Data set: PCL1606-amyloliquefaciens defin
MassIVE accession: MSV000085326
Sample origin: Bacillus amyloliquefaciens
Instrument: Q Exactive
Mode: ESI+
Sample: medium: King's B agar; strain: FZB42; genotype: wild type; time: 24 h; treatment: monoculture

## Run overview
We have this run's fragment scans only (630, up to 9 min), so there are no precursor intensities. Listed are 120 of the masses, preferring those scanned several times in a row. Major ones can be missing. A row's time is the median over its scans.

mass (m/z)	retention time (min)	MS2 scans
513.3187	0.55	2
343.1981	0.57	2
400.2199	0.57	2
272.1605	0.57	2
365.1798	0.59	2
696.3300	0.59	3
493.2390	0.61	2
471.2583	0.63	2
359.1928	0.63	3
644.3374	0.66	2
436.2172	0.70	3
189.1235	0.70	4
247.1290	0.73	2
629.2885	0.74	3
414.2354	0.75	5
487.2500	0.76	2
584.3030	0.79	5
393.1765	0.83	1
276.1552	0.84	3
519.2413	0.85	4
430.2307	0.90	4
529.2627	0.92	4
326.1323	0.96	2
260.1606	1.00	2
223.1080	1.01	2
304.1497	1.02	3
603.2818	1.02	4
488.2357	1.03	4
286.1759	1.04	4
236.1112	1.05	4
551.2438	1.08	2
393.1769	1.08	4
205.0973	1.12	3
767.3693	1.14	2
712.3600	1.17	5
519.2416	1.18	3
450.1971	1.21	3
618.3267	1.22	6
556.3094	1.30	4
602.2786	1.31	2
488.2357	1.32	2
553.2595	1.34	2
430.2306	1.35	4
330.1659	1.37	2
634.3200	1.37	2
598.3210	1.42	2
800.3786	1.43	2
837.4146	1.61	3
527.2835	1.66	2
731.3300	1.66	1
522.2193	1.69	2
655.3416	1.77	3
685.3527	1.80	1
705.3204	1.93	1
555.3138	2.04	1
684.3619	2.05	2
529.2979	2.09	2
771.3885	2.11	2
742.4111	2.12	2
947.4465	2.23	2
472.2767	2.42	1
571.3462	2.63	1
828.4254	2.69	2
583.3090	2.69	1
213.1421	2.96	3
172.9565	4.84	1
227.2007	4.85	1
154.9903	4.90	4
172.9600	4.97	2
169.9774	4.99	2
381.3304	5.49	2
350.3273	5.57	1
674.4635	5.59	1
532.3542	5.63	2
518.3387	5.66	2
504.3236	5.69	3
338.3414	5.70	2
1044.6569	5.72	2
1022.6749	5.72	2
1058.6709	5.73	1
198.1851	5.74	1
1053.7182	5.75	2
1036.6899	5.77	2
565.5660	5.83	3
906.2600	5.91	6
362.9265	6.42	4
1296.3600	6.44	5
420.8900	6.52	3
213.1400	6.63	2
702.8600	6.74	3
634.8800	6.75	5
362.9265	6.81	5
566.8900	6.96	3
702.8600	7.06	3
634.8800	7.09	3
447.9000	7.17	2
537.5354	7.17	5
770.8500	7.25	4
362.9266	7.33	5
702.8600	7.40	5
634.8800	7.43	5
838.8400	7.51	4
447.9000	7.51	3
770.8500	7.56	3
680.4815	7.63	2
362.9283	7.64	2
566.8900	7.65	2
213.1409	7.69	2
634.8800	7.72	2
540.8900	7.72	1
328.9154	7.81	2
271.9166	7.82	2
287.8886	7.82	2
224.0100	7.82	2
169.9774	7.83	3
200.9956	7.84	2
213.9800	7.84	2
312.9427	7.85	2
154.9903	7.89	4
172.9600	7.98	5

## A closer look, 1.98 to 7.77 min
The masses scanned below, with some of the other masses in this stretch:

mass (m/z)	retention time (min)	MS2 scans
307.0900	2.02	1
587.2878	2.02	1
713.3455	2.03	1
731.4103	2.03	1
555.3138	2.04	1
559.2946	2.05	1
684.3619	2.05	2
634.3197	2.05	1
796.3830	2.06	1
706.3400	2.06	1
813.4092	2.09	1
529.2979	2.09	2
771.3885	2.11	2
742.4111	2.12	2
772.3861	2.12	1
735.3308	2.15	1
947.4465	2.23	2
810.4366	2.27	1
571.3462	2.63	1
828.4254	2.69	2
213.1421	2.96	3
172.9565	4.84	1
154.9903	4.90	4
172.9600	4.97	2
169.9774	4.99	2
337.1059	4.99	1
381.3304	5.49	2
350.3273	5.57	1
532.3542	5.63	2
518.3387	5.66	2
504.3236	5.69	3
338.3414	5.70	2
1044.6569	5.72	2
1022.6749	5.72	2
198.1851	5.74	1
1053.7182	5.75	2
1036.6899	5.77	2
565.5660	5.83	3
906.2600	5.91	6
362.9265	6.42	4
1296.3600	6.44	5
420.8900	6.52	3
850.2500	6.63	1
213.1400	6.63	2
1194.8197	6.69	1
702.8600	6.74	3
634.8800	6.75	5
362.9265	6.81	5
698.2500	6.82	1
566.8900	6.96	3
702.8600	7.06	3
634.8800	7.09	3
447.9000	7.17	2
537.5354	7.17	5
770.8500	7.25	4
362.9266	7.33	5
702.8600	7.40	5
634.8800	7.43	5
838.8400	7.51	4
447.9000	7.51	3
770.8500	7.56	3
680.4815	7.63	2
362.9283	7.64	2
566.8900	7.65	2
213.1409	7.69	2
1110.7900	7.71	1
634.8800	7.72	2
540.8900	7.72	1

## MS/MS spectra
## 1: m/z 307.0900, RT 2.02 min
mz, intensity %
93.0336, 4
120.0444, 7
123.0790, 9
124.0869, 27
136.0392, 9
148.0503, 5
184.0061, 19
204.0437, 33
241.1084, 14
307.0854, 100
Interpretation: Small ions: 124.0869 C6H10N3+, 93.0336 C6H5O+. Formula: undetermined. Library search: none.

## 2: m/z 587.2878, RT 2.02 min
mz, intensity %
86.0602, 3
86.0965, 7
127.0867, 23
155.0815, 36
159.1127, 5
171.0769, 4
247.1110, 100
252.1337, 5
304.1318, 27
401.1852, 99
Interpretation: Likely formula C25H42N6O8S ([M+H]+, ion C25H43N6O8S+). (p = 0.86)

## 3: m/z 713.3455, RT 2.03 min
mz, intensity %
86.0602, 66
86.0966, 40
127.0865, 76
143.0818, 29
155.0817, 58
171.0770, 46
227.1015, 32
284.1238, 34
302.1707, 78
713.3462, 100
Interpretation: Likely formula C30H48N8O12 ([M+H]+, ion C30H49N8O12+). (p = 0.75)

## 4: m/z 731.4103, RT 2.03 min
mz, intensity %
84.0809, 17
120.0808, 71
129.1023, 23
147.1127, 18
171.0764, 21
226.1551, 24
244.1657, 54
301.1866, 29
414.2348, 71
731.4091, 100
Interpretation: Likely formula C35H54N8O9 ([M+H]+, ion C35H55N8O9+). (p = 0.74)

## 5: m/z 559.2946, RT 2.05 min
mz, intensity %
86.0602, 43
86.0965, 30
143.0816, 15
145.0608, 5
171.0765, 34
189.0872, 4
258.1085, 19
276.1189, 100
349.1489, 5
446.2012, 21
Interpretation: Small ions: 171.0765 C7H11N2O3+, 143.0816 C6H11N2O2+, 86.0965 C5H12N+, 86.0602 C4H8NO+. Formula: undetermined. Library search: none.

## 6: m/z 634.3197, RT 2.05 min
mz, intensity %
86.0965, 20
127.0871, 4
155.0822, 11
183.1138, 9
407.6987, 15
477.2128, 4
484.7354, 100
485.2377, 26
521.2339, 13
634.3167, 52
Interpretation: The ion is C29H44N7O9+. A better scan would help confirm this.

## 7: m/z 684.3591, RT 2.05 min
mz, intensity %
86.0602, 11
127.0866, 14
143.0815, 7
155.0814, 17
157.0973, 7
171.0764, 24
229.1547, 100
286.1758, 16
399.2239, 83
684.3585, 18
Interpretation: Small ions: 171.0764 C7H11N2O3+, 143.0815 C6H11N2O2+, 86.0602 C4H8NO+. Formula: undetermined. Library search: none.

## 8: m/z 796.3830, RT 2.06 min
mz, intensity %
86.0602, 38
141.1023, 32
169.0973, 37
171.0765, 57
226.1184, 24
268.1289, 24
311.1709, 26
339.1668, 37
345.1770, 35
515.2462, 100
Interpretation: Best ion formula, uncertain: C34H54N9O13+. (p = 0.67)

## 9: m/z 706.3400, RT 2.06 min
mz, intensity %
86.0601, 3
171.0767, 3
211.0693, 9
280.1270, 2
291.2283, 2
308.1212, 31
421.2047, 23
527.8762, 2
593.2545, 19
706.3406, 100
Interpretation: Best ion formula, uncertain: C32H48N7O11+. Another ion of the same compound would help confirm this. (p = 0.63)

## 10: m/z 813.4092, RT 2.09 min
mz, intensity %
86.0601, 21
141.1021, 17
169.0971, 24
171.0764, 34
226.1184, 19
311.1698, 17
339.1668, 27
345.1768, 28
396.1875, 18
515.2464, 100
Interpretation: Small ions: 171.0764 C7H11N2O3+, 86.0601 C4H8NO+. Formula: undetermined. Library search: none.

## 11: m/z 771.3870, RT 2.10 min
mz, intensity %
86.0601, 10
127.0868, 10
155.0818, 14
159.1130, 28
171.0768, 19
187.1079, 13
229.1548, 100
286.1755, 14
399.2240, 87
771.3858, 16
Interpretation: Best ion formula, uncertain: C33H55N8O13+. (p = 0.54)

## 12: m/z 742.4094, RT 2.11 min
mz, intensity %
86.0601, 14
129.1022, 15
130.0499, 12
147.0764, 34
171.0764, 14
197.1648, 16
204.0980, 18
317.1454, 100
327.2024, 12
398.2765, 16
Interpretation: Best ion formula, uncertain: C32H56N9O11+. (p = 0.78)

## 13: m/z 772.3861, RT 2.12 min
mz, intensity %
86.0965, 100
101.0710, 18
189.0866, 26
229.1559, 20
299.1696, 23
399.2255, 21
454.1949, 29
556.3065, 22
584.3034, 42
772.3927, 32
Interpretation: Small ions: 101.0710 C4H9N2O+, 86.0965 C5H12N+. Formula: undetermined. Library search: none.

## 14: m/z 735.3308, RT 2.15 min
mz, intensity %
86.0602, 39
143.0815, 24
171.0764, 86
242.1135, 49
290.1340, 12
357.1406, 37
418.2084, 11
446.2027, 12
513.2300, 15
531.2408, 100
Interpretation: Likely formula C32H46N8O12 ([M+H]+, ion C32H47N8O12+). (p = 0.81).
Chance of each structure for C32H46N8O12 [M+H]+:
  CC(NC(=O)CNC(=O)C1CC(O)CN1C(=O)C(Cc1ccccc1)NC(=O)CN)C(=O)NC(CC(=O)O)C(=O)NCC(=O)NC(C(=O)O)C(C)C (in silico) 14%
  something else 86%

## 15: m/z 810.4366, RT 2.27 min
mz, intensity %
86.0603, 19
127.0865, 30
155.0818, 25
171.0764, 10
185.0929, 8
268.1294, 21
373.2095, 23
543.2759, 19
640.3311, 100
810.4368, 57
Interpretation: Small ions: 171.0764 C7H11N2O3+, 155.0818 C7H11N2O2+, 86.0603 C4H8NO+. Formula: undetermined. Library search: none.

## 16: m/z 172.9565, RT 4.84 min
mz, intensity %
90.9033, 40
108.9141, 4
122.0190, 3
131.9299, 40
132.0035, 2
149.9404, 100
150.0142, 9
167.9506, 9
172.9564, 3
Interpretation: Reads as inorganic or metal-containing ion. (p = 0.80)

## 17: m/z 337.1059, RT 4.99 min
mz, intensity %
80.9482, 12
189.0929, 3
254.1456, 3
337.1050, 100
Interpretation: Best ion formula, uncertain: C18H18NaO5+. Another ion of the same compound would help confirm this.

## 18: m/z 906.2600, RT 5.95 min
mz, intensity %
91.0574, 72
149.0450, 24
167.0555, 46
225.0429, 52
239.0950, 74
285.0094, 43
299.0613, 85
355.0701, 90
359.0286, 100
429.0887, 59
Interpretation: Reads as siloxane background ion. (p = 0.95)

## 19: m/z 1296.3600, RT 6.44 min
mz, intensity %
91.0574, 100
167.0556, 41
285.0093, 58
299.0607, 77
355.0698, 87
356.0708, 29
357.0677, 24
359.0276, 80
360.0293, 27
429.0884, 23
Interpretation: Reads as siloxane background ion. (p = 0.95)

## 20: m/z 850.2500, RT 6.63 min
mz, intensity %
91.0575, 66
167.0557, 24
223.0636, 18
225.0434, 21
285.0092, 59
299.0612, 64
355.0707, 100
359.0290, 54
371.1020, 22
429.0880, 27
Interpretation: Reads as siloxane background ion. (p = 0.95)

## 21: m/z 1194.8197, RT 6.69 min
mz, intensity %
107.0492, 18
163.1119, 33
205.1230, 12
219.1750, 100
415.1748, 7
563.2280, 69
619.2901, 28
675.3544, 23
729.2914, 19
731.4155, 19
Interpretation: Likely Antioxidant 1010, CC(C)(C)c1cc(CCC(=O)OCC(COC(=O)CCc2cc(C(C)(C)C)c(O)c(C(C)(C)C)c2)(COC(=O)CCc2cc(C(C)(C)C)c(O)c(C(C)(C)C)c2)COC(=O)CCc2cc(C(C)(C)C)c(O)c(C(C)(C)C)c2)cc(C(C)(C)C)c1O (C73H108O12, [M+NH4]+). (p = 0.85).
Chance of each structure for C73H108O12 [M+NH4]+:
  Antioxidant 1010, CC(C)(C)c1cc(CCC(=O)OCC(COC(=O)CCc2cc(C(C)(C)C)c(O)c(C(C)(C)C)c2)(COC(=O)CCc2cc(C(C)(C)C)c(O)c(C(C)(C)C)c2)COC(=O)CCc2cc(C(C)(C)C)c(O)c(C(C)(C)C)c2)cc(C(C)(C)C)c1O 85%
  something else 15%

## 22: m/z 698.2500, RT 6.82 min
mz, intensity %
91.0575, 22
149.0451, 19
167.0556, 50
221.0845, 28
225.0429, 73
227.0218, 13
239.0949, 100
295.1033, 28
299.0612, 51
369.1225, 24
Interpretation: Reads as siloxane background ion. (p = 0.95)

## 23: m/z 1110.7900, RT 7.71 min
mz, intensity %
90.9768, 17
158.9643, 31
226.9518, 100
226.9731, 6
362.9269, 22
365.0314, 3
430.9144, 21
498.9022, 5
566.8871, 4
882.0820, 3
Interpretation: Reads as salt cluster ion. (p = 0.89)

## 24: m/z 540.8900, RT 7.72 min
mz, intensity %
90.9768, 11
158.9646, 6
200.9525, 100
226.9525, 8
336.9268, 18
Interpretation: Reads as inorganic or metal-containing ion. (p = 0.80)

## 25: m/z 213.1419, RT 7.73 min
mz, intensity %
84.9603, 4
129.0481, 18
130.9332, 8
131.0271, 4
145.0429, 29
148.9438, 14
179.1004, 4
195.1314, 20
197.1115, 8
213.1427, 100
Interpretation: Losses from the precursor: H2O to 195.1314. Formula: undetermined. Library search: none.

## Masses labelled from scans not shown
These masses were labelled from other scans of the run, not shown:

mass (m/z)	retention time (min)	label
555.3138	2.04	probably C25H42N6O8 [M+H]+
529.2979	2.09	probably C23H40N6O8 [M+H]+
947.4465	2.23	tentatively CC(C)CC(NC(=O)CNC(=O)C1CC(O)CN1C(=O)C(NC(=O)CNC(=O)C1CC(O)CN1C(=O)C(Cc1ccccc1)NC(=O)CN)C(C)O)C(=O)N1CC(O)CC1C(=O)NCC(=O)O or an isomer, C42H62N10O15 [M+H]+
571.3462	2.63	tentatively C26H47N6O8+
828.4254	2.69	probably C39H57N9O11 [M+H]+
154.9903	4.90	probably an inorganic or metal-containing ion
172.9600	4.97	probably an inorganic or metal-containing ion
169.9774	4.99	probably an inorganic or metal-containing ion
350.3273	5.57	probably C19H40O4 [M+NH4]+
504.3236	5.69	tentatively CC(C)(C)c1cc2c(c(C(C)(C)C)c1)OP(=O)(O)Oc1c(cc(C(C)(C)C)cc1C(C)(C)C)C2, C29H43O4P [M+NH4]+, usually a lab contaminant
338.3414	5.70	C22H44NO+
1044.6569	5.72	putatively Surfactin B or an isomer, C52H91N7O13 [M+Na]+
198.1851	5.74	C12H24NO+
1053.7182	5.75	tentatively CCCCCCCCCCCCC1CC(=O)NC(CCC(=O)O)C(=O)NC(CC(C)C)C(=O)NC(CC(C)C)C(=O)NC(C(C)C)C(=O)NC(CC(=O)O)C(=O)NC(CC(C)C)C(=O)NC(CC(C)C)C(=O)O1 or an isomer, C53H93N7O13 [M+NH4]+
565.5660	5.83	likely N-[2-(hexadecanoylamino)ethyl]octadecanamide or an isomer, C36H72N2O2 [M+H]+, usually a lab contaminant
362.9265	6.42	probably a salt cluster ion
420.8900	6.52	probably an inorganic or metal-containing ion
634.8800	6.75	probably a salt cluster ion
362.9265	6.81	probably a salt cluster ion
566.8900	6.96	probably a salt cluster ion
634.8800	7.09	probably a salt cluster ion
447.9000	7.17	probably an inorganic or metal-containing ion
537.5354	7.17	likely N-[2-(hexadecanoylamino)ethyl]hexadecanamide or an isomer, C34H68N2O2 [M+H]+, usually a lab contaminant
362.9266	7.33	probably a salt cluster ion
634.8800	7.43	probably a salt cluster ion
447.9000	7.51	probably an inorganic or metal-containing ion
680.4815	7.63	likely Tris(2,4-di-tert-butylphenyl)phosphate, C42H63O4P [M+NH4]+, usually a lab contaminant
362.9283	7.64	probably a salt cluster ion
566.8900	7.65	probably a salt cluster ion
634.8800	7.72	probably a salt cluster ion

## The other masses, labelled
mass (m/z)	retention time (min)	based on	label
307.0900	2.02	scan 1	unassigned
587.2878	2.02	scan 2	probably C25H42N6O8S [M+H]+
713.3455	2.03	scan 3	probably C30H48N8O12 [M+H]+
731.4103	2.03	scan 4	probably C35H54N8O9 [M+H]+
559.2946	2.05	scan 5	unassigned
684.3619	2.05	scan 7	unassigned
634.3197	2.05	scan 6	probably C29H44N7O9+
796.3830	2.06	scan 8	tentatively C34H54N9O13+
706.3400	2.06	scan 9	tentatively C32H48N7O11+
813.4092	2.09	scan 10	unassigned
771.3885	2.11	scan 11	tentatively C33H55N8O13+
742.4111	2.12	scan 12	tentatively C32H56N9O11+
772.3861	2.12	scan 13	unassigned
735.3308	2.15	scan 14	probably C32H46N8O12 [M+H]+
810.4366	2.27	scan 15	unassigned
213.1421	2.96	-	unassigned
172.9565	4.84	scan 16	probably an inorganic or metal-containing ion
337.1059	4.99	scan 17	tentatively C18H18NaO5+
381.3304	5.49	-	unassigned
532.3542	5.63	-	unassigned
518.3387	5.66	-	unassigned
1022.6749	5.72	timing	probably [M+H]+ of the molecule that gives 1044.6569 (putatively Surfactin B or an isomer)
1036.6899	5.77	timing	probably [M+H]+ of the molecule that gives 1053.7182 (C53H93N7O13)
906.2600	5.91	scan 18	probably a siloxane background ion
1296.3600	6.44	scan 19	probably a siloxane background ion
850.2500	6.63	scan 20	probably a siloxane background ion
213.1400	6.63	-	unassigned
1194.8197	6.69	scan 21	likely Antioxidant 1010, C73H108O12 [M+NH4]+, usually a lab contaminant
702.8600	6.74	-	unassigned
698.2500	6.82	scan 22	probably a siloxane background ion
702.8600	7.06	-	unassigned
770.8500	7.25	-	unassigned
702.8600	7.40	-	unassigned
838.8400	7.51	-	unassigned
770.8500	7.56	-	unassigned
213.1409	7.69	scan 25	unassigned
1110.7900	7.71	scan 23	probably a salt cluster ion
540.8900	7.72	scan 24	probably an inorganic or metal-containing ion

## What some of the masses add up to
- At 5.72 min, 2 masses probably come from one molecule, putatively Surfactin B or an isomer (C52H91N7O13): 1044.6569 [M+Na]+ and 1022.6749 [M+H]+.
- At 5.75 min, 2 masses probably come from one molecule, tentatively CCCCCCCCCCCCC1CC(=O)NC(CCC(=O)O)C(=O)NC(CC(C)C)C(=O)NC(CC(C)C)C(=O)NC(C(C)C)C(=O)NC(CC(=O)O)C(=O)NC(CC(C)C)C(=O)NC(CC(C)C)C(=O)O1 or an isomer (C53H93N7O13): 1053.7182 [M+NH4]+ and 1036.6899 [M+H]+.